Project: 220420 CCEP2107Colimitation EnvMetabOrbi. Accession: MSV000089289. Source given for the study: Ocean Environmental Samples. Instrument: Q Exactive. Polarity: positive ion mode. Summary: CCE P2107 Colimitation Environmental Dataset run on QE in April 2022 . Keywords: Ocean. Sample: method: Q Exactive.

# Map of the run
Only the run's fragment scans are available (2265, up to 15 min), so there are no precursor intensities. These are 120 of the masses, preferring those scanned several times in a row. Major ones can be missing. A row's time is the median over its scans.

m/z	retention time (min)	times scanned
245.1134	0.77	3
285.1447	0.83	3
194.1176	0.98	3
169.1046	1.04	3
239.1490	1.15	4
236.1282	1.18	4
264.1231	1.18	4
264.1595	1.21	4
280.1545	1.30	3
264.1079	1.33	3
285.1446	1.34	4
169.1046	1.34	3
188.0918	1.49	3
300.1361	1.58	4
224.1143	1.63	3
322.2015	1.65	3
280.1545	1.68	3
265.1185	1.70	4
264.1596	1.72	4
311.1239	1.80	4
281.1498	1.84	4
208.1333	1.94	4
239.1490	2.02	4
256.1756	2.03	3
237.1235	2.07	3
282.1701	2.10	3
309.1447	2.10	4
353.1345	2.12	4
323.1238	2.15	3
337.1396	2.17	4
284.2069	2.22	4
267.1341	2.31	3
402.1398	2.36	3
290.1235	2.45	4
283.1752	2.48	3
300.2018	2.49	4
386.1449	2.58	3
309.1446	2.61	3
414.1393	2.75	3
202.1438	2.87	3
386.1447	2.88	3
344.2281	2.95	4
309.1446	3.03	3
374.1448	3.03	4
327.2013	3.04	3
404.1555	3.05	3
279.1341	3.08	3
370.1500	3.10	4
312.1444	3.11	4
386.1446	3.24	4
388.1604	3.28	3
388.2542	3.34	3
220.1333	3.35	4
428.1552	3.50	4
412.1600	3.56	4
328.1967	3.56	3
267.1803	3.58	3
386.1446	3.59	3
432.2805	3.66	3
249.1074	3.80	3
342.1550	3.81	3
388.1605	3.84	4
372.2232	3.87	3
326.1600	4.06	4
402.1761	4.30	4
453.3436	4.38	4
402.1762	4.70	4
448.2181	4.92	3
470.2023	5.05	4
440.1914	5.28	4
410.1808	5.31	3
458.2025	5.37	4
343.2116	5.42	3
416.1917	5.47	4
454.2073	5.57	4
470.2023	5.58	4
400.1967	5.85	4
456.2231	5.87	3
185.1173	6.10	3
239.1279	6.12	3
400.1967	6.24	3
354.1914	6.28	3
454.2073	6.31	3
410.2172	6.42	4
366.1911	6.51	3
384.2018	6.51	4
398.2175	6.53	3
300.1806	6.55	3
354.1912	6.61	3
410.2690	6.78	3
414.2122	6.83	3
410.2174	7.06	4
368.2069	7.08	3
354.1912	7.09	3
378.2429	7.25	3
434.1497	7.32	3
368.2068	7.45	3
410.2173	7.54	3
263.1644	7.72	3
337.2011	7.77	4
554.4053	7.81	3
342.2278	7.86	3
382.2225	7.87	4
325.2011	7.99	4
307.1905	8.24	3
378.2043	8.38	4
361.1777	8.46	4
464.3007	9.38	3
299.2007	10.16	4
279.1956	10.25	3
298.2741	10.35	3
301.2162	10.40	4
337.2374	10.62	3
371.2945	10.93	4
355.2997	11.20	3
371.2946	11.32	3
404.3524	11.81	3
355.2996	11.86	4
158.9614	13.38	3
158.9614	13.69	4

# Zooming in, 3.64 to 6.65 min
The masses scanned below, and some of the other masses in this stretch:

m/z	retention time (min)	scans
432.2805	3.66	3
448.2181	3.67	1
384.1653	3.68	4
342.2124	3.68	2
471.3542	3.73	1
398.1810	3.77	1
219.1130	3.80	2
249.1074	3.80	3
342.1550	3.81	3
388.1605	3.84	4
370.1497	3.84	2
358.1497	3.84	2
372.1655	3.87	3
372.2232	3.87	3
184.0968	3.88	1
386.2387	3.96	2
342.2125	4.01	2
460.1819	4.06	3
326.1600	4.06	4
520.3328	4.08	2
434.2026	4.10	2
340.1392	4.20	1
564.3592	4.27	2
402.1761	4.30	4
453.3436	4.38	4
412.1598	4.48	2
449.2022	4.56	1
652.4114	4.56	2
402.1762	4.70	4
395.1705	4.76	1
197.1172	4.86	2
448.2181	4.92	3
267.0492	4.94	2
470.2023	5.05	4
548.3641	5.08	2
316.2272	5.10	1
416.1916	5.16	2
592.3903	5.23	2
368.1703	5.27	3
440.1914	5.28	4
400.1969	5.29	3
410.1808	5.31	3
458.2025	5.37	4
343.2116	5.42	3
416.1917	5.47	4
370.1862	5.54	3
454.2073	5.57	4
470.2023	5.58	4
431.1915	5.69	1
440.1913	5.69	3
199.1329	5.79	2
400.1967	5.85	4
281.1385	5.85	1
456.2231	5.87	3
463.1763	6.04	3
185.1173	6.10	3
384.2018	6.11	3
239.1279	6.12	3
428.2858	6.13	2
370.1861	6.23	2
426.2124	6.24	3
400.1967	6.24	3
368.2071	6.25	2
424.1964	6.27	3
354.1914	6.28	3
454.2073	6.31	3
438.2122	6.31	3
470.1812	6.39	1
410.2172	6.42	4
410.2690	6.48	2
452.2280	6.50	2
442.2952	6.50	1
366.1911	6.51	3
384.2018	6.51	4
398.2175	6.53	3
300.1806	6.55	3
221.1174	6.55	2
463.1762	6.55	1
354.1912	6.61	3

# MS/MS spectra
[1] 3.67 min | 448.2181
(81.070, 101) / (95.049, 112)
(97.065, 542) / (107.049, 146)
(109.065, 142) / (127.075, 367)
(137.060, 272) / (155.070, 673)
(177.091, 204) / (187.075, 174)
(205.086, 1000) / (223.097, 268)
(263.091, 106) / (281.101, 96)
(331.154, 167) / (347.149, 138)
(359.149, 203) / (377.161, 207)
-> C20H34NO10+; most likely C20H30O10 as [M+NH4]+. No structure assigned. (p = 0.97).
Peak formulas, by exact mass:
- 81.070: C6H9+
- 95.049: C6H7O+
- 97.065: C6H9O+
- 107.049: C7H7O+
- 109.065: C7H9O+
- 127.075: C7H11O2+
- 137.060: C8H9O2+
- 155.070: C8H11O3+
- 177.091: C11H13O2+
- 187.075: C12H11O2+
- 205.086: C12H13O3+
- 223.097: C12H15O4+
- 331.154: C19H23O5+
- 347.149: C19H23O6+
- 359.149: C20H23O6+

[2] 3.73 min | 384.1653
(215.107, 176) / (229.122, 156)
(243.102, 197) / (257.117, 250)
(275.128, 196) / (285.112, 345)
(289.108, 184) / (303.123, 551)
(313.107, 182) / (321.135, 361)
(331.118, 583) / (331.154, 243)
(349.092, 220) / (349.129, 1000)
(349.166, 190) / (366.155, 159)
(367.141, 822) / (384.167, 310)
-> C18H26NO8+; most likely C18H22O8 as [M+NH4]+. No structure assigned. (p = 0.98).
Peak formulas, by exact mass:
- 215.107: C14H15O2+
- 229.122: C15H17O2+
- 243.102: C15H15O3+
- 257.117: C16H17O3+
- 275.128: C16H19O4+
- 285.112: C17H17O4+
- 289.108: C16H17O5+
- 303.123: C17H19O5+
- 313.107: C18H17O5+
- 331.118: C18H19O6+ (loss of 2 H2O + NH3)
- 349.129: C18H21O7+ (loss of H2O + NH3)
- 366.155: C18H24NO7+ (loss of H2O)
- 384.167: C18H26NO8+ precursor

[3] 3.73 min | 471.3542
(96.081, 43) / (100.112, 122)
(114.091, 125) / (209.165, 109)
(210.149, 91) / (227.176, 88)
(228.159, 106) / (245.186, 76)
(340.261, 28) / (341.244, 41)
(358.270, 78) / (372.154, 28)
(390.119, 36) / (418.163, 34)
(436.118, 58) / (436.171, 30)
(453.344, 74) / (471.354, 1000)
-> C24H47N4O5+; most likely C24H46N4O5 as [M+H]+. No structure assigned. (p = 0.96). Class: Fatty Acyls.
Peak formulas, by exact mass:
- 96.081: C6H10N+
- 100.112: C6H14N+
- 114.091: C6H12NO+
- 209.165: C12H21N2O+
- 210.149: C12H20NO2+
- 227.176: C12H23N2O2+
- 228.159: C12H22NO3+
- 245.186: C12H25N2O3+
- 341.244: C18H33N2O4+
- 358.270: C18H36N3O4+
- 453.344: C24H45N4O4+ (loss of H2O)
- 471.354: C24H47N4O5+ precursor

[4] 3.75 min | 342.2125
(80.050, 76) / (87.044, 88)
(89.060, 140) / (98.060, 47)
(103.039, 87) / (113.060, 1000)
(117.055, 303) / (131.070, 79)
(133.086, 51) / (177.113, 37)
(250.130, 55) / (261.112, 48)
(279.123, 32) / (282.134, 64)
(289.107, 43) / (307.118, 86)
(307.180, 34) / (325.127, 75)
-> C14H32NO8+; most likely C14H28O8 as [M+NH4]+. No structure assigned. (p = 0.97).
Peak formulas, by exact mass:
- 87.044: C4H7O2+
- 89.060: C4H9O2+
- 103.039: C4H7O3+
- 113.060: C6H9O2+
- 117.055: C5H9O3+
- 131.070: C6H11O3+

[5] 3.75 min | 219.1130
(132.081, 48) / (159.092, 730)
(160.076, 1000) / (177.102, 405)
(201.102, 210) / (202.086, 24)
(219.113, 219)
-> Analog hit: C5:0 Serotonin | CCCCC(=O)NCCc1c[nH]c2ccc(O)cc12 | [M+H]+ | delta -42.0470 | -C3H6. Ion C12H15N2O2+, neutral C12H14N2O2.
Peak formulas, by exact mass:
- 132.081: C9H10N+ (loss of C3H5NO2)
- 159.092: C10H11N2+ (loss of C2H4O2)
- 160.076: C10H10NO+ (loss of C2H5NO)
- 177.102: C10H13N2O+ (loss of C2H2O)
- 201.102: C12H13N2O+ (loss of H2O)
- 202.086: C12H12NO2+ (loss of NH3)
- 219.113: C12H15N2O2+ precursor

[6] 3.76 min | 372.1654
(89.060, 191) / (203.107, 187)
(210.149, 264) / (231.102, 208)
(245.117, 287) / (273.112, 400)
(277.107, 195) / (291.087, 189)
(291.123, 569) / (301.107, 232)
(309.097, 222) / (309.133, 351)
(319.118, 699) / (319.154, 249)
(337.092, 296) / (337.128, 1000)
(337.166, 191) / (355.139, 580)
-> The ion is C17H26NO8+. (p = 1.00).
Peak formulas, by exact mass:
- 89.060: C4H9O2+
- 203.107: C13H15O2+
- 210.149: C12H20NO2+
- 231.102: C14H15O3+
- 245.117: C15H17O3+
- 273.112: C16H17O4+
- 277.107: C15H17O5+
- 291.087: C15H15O6+
- 291.123: C16H19O5+
- 301.107: C17H17O5+
- 309.097: C15H17O7+
- 309.133: C16H21O6+ (loss of CH5NO2)
- 319.118: C17H19O6+ (loss of 2 H2O + NH3)
- 337.128: C17H21O7+ (loss of H2O + NH3)
- 355.139: C17H23O8+ (loss of NH3)

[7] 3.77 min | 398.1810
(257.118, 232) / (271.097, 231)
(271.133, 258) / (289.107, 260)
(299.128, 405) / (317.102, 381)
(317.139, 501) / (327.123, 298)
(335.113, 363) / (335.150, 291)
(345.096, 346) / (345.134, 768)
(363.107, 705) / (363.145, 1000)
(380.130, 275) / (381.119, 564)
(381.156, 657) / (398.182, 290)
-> C19H28NO8+; most likely C19H24O8 as [M+NH4]+. No structure assigned. (p = 0.99).
Peak formulas, by exact mass:
- 257.118: C16H17O3+
- 271.097: C16H15O4+
- 271.133: C17H19O3+
- 289.107: C16H17O5+
- 299.128: C18H19O4+
- 317.102: C17H17O6+
- 317.139: C18H21O5+
- 327.123: C19H19O5+
- 335.113: C17H19O7+
- 335.150: C18H23O6+ (loss of CH5NO2)
- 345.134: C19H21O6+ (loss of 2 H2O + NH3)
- 363.145: C19H23O7+ (loss of H2O + NH3)
- 398.182: C19H28NO8+ precursor

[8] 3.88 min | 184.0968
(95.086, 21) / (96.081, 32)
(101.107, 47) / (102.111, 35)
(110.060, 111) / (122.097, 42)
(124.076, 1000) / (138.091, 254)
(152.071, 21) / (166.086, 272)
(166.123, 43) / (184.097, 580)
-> The ion is C9H14NO3+. (p = 1.00).
Peak formulas, by exact mass:
- 110.060: C6H8NO+ (loss of C3H6O2)
- 122.097: C8H12N+ (loss of CH2O3)
- 124.076: C7H10NO+ (loss of C2H4O2)
- 138.091: C8H12NO+ (loss of CH2O2)
- 166.086: C9H12NO2+ (loss of H2O)
- 184.097: C9H14NO3+ precursor

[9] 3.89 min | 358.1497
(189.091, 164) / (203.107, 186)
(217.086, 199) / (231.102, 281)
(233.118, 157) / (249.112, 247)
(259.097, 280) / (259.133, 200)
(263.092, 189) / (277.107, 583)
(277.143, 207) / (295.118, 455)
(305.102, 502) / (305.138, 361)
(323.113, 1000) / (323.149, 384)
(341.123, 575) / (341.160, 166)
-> C16H24NO8+; most likely C16H20O8 as [M+NH4]+. No structure assigned. (p = 0.97).
Peak formulas, by exact mass:
- 189.091: C12H13O2+
- 203.107: C13H15O2+
- 217.086: C13H13O3+
- 231.102: C14H15O3+
- 233.118: C14H17O3+
- 249.112: C14H17O4+
- 259.097: C15H15O4+
- 263.092: C14H15O5+
- 277.107: C15H17O5+
- 295.118: C15H19O6+ (loss of CH5NO2)
- 305.102: C16H17O6+ (loss of 2 H2O + NH3)
- 323.113: C16H19O7+ (loss of H2O + NH3)
- 341.123: C16H21O8+ (loss of NH3)

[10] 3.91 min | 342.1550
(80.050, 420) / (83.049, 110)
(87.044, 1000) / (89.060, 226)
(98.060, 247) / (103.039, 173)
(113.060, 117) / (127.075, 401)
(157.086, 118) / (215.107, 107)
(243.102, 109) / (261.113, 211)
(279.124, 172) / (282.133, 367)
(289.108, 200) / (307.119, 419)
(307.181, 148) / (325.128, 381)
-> The ion is C16H24NO7+. (p = 1.00).
Peak formulas, by exact mass:
- 80.050: C5H6N+
- 83.049: C5H7O+
- 87.044: C4H7O2+
- 89.060: C4H9O2+
- 98.060: C5H8NO+
- 103.039: C4H7O3+
- 113.060: C6H9O2+
- 127.075: C7H11O2+
- 157.086: C8H13O3+
- 215.107: C14H15O2+
- 243.102: C15H15O3+
- 261.113: C15H17O4+
- 279.124: C15H19O5+ (loss of CH5NO2)
- 282.133: C14H20NO5+ (loss of C2H4O2)
- 289.108: C16H17O5+ (loss of 2 H2O + NH3)
- 307.119: C16H19O6+ (loss of H2O + NH3)
- 325.128: C16H21O7+ (loss of NH3)

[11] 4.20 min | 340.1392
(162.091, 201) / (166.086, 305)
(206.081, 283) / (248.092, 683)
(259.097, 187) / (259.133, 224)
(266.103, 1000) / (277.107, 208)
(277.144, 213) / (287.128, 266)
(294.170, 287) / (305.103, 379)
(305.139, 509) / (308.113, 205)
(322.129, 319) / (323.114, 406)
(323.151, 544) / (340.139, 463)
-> The ion is C16H22NO7+. (p = 1.00).
Peak formulas, by exact mass:
- 162.091: C10H12NO+
- 166.086: C9H12NO2+
- 206.081: C11H12NO3+
- 248.092: C13H14NO4+ (loss of C3H8O3)
- 259.097: C15H15O4+
- 266.103: C13H16NO5+ (loss of C3H6O2)
- 277.107: C15H17O5+ (loss of CH5NO2)
- 305.103: C16H17O6+ (loss of H2O + NH3)
- 308.113: C15H18NO6+ (loss of CH4O)
- 322.129: C16H20NO6+ (loss of H2O)
- 340.139: C16H22NO7+ precursor

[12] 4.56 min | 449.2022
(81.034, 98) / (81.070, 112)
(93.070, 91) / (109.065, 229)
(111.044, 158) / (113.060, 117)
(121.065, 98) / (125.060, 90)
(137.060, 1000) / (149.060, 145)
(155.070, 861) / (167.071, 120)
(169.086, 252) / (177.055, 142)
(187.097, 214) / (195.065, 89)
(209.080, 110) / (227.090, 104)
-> C20H33O11+; most likely C20H32O11 as [M+H]+. No structure assigned. (p = 0.75).
Peak formulas, by exact mass:
- 81.034: C5H5O+
- 81.070: C6H9+
- 93.070: C7H9+
- 109.065: C7H9O+
- 111.044: C6H7O2+
- 113.060: C6H9O2+
- 121.065: C8H9O+
- 125.060: C7H9O2+
- 137.060: C8H9O2+
- 149.060: C9H9O2+
- 155.070: C8H11O3+
- 167.071: C9H11O3+
- 169.086: C9H13O3+
- 177.055: C10H9O3+
- 187.097: C9H15O4+
- 195.065: C10H11O4+
- 209.080: C11H13O4+

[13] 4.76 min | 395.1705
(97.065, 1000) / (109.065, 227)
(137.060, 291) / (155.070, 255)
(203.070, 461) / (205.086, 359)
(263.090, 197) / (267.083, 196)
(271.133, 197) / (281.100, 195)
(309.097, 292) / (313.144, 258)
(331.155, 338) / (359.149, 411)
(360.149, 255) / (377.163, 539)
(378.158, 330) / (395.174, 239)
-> C20H27O8+; most likely C20H26O8 as [M+H]+. No structure assigned. (p = 0.92).
Peak formulas, by exact mass:
- 97.065: C6H9O+
- 109.065: C7H9O+
- 137.060: C8H9O2+
- 155.070: C8H11O3+
- 203.070: C12H11O3+
- 205.086: C12H13O3+
- 271.133: C17H19O3+
- 309.097: C15H17O7+ (loss of C5H10O)
- 313.144: C19H21O4+
- 331.155: C19H23O5+ (loss of CH2O2 + H2O)
- 359.149: C20H23O6+ (loss of 2 H2O)
- 395.174: C20H27O8+ precursor

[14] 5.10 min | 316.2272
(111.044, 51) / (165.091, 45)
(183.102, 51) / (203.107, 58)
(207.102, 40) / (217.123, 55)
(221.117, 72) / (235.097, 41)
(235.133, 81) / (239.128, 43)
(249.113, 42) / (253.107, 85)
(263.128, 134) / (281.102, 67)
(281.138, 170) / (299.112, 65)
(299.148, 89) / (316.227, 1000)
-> By mass alone: 165.091 C10H13O2+, 111.044 C6H7O2+. No confident formula. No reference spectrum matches.

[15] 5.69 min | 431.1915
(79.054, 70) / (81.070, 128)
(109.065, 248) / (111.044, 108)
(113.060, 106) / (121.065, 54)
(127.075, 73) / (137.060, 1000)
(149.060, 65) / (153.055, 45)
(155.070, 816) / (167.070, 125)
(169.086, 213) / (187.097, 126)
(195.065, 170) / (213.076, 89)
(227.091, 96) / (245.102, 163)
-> C20H31O10+; most likely C20H30O10 as [M+H]+. No structure assigned. (p = 0.85).
Peak formulas, by exact mass:
- 79.054: C6H7+
- 81.070: C6H9+
- 109.065: C7H9O+
- 111.044: C6H7O2+
- 113.060: C6H9O2+
- 121.065: C8H9O+
- 127.075: C7H11O2+
- 137.060: C8H9O2+
- 149.060: C9H9O2+
- 153.055: C8H9O3+
- 155.070: C8H11O3+
- 167.070: C9H11O3+
- 169.086: C9H13O3+
- 187.097: C9H15O4+
- 195.065: C10H11O4+
- 213.076: C10H13O5+
- 227.091: C11H15O5+
- 245.102: C11H17O6+

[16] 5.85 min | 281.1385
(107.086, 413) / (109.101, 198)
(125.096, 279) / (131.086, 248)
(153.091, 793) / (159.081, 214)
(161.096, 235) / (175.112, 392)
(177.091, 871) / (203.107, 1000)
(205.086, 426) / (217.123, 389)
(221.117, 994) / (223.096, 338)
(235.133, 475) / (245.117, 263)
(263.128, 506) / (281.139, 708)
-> C15H21O5+; most likely C15H20O5 as [M+H]+. No structure assigned. (p = 0.86).
Peak formulas, by exact mass:
- 107.086: C8H11+
- 109.101: C8H13+
- 125.096: C8H13O+
- 131.086: C10H11+
- 153.091: C9H13O2+
- 159.081: C11H11O+
- 161.096: C11H13O+
- 175.112: C12H15O+
- 177.091: C11H13O2+
- 203.107: C13H15O2+ (loss of C2H6O3)
- 205.086: C12H13O3+ (loss of C3H8O2)
- 217.123: C14H17O2+ (loss of CH2O2 + H2O)
- 221.117: C13H17O3+ (loss of C2H4O2)
- 223.096: C12H15O4+ (loss of C3H6O)
- 235.133: C14H19O3+ (loss of CH2O2)
- 245.117: C15H17O3+ (loss of 2 H2O)
- 263.128: C15H19O4+ (loss of H2O)
- 281.139: C15H21O5+ precursor

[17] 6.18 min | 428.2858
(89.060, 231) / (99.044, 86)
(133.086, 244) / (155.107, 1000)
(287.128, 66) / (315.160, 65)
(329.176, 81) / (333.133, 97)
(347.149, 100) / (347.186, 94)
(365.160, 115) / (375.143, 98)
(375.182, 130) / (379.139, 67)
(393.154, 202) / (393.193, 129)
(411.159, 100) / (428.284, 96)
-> C19H42NO9+; most likely C19H38O9 as [M+NH4]+. No structure assigned. (p = 0.83).
Peak formulas, by exact mass:
- 89.060: C4H9O2+
- 99.044: C5H7O2+
- 155.107: C9H15O2+
- 428.284: C19H42NO9+ precursor

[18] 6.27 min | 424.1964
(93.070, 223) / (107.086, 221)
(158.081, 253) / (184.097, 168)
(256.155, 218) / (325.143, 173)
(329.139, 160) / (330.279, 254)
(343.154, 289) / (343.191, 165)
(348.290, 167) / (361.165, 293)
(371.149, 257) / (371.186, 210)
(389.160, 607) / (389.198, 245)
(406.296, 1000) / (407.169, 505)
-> The ion is C21H30NO8+. (p = 0.98).
Peak formulas, by exact mass:
- 93.070: C7H9+
- 107.086: C8H11+
- 158.081: C7H12NO3+
- 184.097: C9H14NO3+
- 256.155: C13H22NO4+
- 325.143: C20H21O4+
- 329.139: C19H21O5+
- 343.154: C20H23O5+
- 361.165: C20H25O6+ (loss of CH5NO2)
- 371.149: C21H23O6+ (loss of 2 H2O + NH3)
- 389.160: C21H25O7+ (loss of H2O + NH3)

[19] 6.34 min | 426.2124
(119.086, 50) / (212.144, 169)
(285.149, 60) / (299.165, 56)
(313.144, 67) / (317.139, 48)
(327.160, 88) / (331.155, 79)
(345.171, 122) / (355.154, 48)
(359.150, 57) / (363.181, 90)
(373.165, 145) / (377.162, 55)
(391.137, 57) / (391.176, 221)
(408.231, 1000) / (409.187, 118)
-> C21H32NO8+; most likely C21H28O8 as [M+NH4]+. No structure assigned. Some main peaks are unassigned, so the spectrum may be mixed.

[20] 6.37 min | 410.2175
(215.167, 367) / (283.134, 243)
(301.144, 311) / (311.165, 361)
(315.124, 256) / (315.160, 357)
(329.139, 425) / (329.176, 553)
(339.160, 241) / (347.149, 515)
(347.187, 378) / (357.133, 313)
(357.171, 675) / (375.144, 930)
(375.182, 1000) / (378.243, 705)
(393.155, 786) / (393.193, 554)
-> The ion is C21H32NO7+. (p = 0.99).
Peak formulas, by exact mass:
- 215.167: C15H21N+•
- 283.134: C18H19O3+
- 301.144: C18H21O4+
- 311.165: C20H23O3+
- 315.124: C18H19O5+
- 315.160: C19H23O4+
- 329.139: C19H21O5+
- 329.176: C20H25O4+
- 339.160: C21H23O4+
- 347.149: C19H23O6+
- 357.171: C21H25O5+ (loss of 2 H2O + NH3)

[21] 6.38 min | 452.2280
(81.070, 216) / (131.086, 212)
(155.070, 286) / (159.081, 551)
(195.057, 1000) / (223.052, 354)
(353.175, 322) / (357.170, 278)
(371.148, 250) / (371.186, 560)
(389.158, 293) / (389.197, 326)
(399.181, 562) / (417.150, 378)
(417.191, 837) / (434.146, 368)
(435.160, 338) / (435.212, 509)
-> C23H34NO8+; most likely C23H30O8 as [M+NH4]+. No structure assigned. (p = 0.95).
Peak formulas, by exact mass:
- 81.070: C6H9+
- 131.086: C10H11+
- 155.070: C8H11O3+
- 159.081: C11H11O+
- 353.175: C22H25O4+
- 357.170: C21H25O5+
- 371.186: C22H27O5+
- 399.181: C23H27O6+ (loss of 2 H2O + NH3)
- 417.191: C23H29O7+ (loss of H2O + NH3)

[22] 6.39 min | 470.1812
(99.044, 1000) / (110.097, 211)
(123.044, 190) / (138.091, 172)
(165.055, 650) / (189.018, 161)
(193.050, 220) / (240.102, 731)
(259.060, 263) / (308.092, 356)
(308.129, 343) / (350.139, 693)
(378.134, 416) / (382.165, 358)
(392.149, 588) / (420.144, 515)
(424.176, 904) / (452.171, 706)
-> The ion is C25H28NO8+. (p = 1.00).
Peak formulas, by exact mass:
- 99.044: C5H7O2+
- 110.097: C7H12N+
- 123.044: C7H7O2+
- 138.091: C8H12NO+
- 165.055: C9H9O3+
- 193.050: C10H9O4+
- 240.102: C15H14NO2+
- 259.060: C14H11O5+
- 308.092: C18H14NO4+
- 308.129: C19H18NO3+
- 350.139: C21H20NO4+
- 378.134: C22H20NO5+ (loss of C3H8O3)
- 382.165: C22H24NO5+ (loss of C3H4O3)
- 392.149: C23H22NO5+ (loss of C2H6O3)
- 420.144: C24H22NO6+
- 424.176: C24H26NO6+ (loss of CH2O2)
- 452.171: C25H26NO7+ (loss of H2O)

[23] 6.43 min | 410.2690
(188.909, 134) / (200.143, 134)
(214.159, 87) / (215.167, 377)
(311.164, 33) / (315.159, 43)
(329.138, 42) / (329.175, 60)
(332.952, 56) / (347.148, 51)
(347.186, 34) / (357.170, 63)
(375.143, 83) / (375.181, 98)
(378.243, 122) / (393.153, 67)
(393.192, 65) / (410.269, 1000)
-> [M+H]+ of C26H35NO3; a weak lead is COC(=O)C=C1CCC2C3CC=C4C=C(N5CCCC5)CCC4(C)C3C(=O)CC12C or something close to it.

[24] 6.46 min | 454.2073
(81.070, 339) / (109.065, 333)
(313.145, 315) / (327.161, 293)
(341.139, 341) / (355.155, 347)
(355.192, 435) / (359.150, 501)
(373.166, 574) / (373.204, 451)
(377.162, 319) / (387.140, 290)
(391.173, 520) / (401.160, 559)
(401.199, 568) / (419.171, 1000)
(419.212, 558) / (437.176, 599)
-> C22H32NO9+; most likely C22H28O9 as [M+NH4]+. No structure assigned.

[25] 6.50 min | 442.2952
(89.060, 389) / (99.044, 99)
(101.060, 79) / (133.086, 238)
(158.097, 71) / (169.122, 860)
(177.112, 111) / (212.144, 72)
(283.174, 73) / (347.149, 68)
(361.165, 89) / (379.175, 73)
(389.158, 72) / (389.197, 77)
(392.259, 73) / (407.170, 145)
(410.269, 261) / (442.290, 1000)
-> Losses from the precursor: CH4O to 410.269. By mass alone: 169.122 C10H17O2+, 158.097 C11H12N+, 101.060 C5H9O2+, 99.044 C5H7O2+, 89.060 C4H9O2+. Often a marker: 89.060 (polyethylene glycol unit); isomers are possible. No confident formula. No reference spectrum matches.

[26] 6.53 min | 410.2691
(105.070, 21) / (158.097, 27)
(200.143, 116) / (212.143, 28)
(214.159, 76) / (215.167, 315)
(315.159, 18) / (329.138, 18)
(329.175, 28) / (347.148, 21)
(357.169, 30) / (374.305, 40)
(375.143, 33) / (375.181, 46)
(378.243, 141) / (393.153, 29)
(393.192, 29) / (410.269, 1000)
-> [M+H]+ of C26H35NO3; a weak lead is COC(=O)C=C1CCC2C3CC=C4C=C(N5CCCC5)CCC4(C)C3C(=O)CC12C or something close to it. (p = 0.51).
Possible structures for C26H35NO3 [M+H]+ (probability):
- COC(=O)C=C1CCC2C3CC=C4C=C(N5CCCC5)CCC4(C)C3C(=O)CC12C 0.16
- other 0.84
Peak formulas, by exact mass:
- 105.070: C8H9+
- 158.097: C11H12N+
- 200.143: C14H18N+
- 212.143: C15H18N+
- 214.159: C15H20N+
- 215.167: C15H21N+•
- 378.243: C25H32NO2+ (loss of CH4O)
- 410.269: C26H36NO3+ precursor

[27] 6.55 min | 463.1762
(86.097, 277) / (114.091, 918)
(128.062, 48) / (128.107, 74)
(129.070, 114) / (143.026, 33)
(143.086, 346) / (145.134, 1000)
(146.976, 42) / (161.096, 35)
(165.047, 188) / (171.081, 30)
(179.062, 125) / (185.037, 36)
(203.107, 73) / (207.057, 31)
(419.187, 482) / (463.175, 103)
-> Losses from the precursor: CO2 to 419.187. By mass alone: 145.134 C7H17N2O+, 143.086 C11H11+, 129.070 C10H9+, 128.107 C7H14NO+, 114.091 C6H12NO+, 86.097 C5H12N+. Often a marker: 86.097 (leucine or isoleucine immonium); isomers are possible. No confident formula. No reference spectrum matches.

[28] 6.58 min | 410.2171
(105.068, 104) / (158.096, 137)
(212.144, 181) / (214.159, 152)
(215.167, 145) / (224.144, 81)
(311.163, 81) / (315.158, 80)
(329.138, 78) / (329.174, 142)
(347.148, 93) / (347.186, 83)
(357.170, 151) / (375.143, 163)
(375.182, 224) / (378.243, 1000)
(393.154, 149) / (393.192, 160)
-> C21H32NO7+; most likely C21H28O7 as [M+NH4]+. No structure assigned.

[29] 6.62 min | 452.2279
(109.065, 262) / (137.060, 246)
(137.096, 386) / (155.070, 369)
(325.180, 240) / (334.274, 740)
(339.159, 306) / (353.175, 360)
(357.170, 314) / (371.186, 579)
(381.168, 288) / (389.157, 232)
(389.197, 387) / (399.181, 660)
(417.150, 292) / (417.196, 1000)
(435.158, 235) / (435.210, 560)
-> C23H34NO8+; most likely C23H30O8 as [M+NH4]+. No structure assigned. (p = 0.94).
Peak formulas, by exact mass:
- 109.065: C7H9O+
- 137.060: C8H9O2+
- 137.096: C9H13O+
- 155.070: C8H11O3+
- 325.180: C21H25O3+
- 339.159: C21H23O4+
- 353.175: C22H25O4+
- 357.170: C21H25O5+
- 371.186: C22H27O5+
- 389.197: C22H29O6+ (loss of CH5NO2)
- 399.181: C23H27O6+ (loss of 2 H2O + NH3)

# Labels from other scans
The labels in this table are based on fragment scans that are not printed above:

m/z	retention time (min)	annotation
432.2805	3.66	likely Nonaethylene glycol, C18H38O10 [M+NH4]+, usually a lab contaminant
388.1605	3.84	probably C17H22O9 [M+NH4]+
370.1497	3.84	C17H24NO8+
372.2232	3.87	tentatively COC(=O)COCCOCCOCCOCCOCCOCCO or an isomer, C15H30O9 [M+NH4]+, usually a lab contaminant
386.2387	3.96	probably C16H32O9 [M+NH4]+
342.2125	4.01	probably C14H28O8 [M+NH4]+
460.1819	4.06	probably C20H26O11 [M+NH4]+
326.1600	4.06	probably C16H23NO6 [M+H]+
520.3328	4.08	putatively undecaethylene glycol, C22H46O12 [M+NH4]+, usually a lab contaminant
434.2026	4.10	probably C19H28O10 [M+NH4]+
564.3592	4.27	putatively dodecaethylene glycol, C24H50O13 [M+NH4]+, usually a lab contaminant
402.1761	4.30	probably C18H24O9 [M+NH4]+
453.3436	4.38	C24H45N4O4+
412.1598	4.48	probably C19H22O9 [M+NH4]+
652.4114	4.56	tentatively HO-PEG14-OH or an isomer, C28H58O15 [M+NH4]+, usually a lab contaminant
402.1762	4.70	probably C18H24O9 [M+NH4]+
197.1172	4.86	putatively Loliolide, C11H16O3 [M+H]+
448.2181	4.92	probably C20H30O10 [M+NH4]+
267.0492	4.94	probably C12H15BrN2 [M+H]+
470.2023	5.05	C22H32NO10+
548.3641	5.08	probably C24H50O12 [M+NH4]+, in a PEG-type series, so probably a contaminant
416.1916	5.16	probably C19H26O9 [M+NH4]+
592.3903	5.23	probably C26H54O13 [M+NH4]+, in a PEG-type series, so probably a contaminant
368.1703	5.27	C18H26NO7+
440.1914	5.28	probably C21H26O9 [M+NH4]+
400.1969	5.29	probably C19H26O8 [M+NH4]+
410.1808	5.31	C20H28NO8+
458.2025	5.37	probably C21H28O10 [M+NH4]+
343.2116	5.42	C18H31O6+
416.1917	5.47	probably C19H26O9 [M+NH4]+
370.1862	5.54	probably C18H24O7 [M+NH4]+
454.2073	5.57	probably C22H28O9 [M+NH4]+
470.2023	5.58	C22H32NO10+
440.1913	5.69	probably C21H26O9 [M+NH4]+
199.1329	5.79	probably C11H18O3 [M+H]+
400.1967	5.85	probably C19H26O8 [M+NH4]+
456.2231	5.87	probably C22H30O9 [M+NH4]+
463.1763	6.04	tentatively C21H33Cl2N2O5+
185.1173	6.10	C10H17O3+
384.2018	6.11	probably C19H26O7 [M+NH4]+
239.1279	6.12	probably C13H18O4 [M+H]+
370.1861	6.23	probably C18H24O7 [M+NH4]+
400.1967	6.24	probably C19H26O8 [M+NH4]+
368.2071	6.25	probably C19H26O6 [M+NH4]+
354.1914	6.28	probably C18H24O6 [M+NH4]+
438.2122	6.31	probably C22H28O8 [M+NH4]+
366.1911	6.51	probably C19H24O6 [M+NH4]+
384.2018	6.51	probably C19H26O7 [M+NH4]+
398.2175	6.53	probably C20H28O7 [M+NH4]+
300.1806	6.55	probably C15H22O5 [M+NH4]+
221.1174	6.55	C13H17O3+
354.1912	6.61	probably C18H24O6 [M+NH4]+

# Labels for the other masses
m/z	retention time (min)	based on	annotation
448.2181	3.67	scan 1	probably C20H30O10 [M+NH4]+
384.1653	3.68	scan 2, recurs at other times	probably C18H22O8 [M+NH4]+ (perhaps background, or a peak's tail)
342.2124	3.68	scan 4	probably C14H28O8 [M+NH4]+
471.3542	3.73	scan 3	probably C24H46N4O5 [M+H]+
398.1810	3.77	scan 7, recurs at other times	probably C19H24O8 [M+NH4]+ (perhaps background, or a peak's tail)
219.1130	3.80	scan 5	probably C12H14N2O2 [M+H]+
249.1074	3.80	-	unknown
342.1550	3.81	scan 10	C16H24NO7+
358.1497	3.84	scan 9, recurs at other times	probably C16H20O8 [M+NH4]+ (perhaps background, or a peak's tail)
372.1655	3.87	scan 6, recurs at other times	C17H26NO8+ (perhaps background, or a peak's tail)
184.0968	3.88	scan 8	C9H14NO3+
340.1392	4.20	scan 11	C16H22NO7+
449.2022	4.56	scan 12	probably C20H32O11 [M+H]+
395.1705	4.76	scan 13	probably C20H26O8 [M+H]+
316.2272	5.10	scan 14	unknown
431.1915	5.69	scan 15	probably C20H30O10 [M+H]+
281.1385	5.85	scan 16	probably C15H20O5 [M+H]+
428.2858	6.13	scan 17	probably C19H38O9 [M+NH4]+
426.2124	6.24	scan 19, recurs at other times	probably C21H28O8 [M+NH4]+ (the spectrum may be mixed) (perhaps background, or a peak's tail)
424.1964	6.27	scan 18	C21H30NO8+
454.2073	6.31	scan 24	probably C22H28O9 [M+NH4]+
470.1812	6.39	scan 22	C25H28NO8+
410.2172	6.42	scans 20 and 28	probably C21H28O7 [M+NH4]+
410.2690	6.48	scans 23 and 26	tentatively COC(=O)C=C1CCC2C3CC=C4C=C(N5CCCC5)CCC4(C)C3C(=O)CC12C or an isomer, C26H35NO3 [M+H]+
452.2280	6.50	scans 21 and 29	probably C23H30O8 [M+NH4]+
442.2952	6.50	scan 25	unknown
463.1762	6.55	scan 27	unknown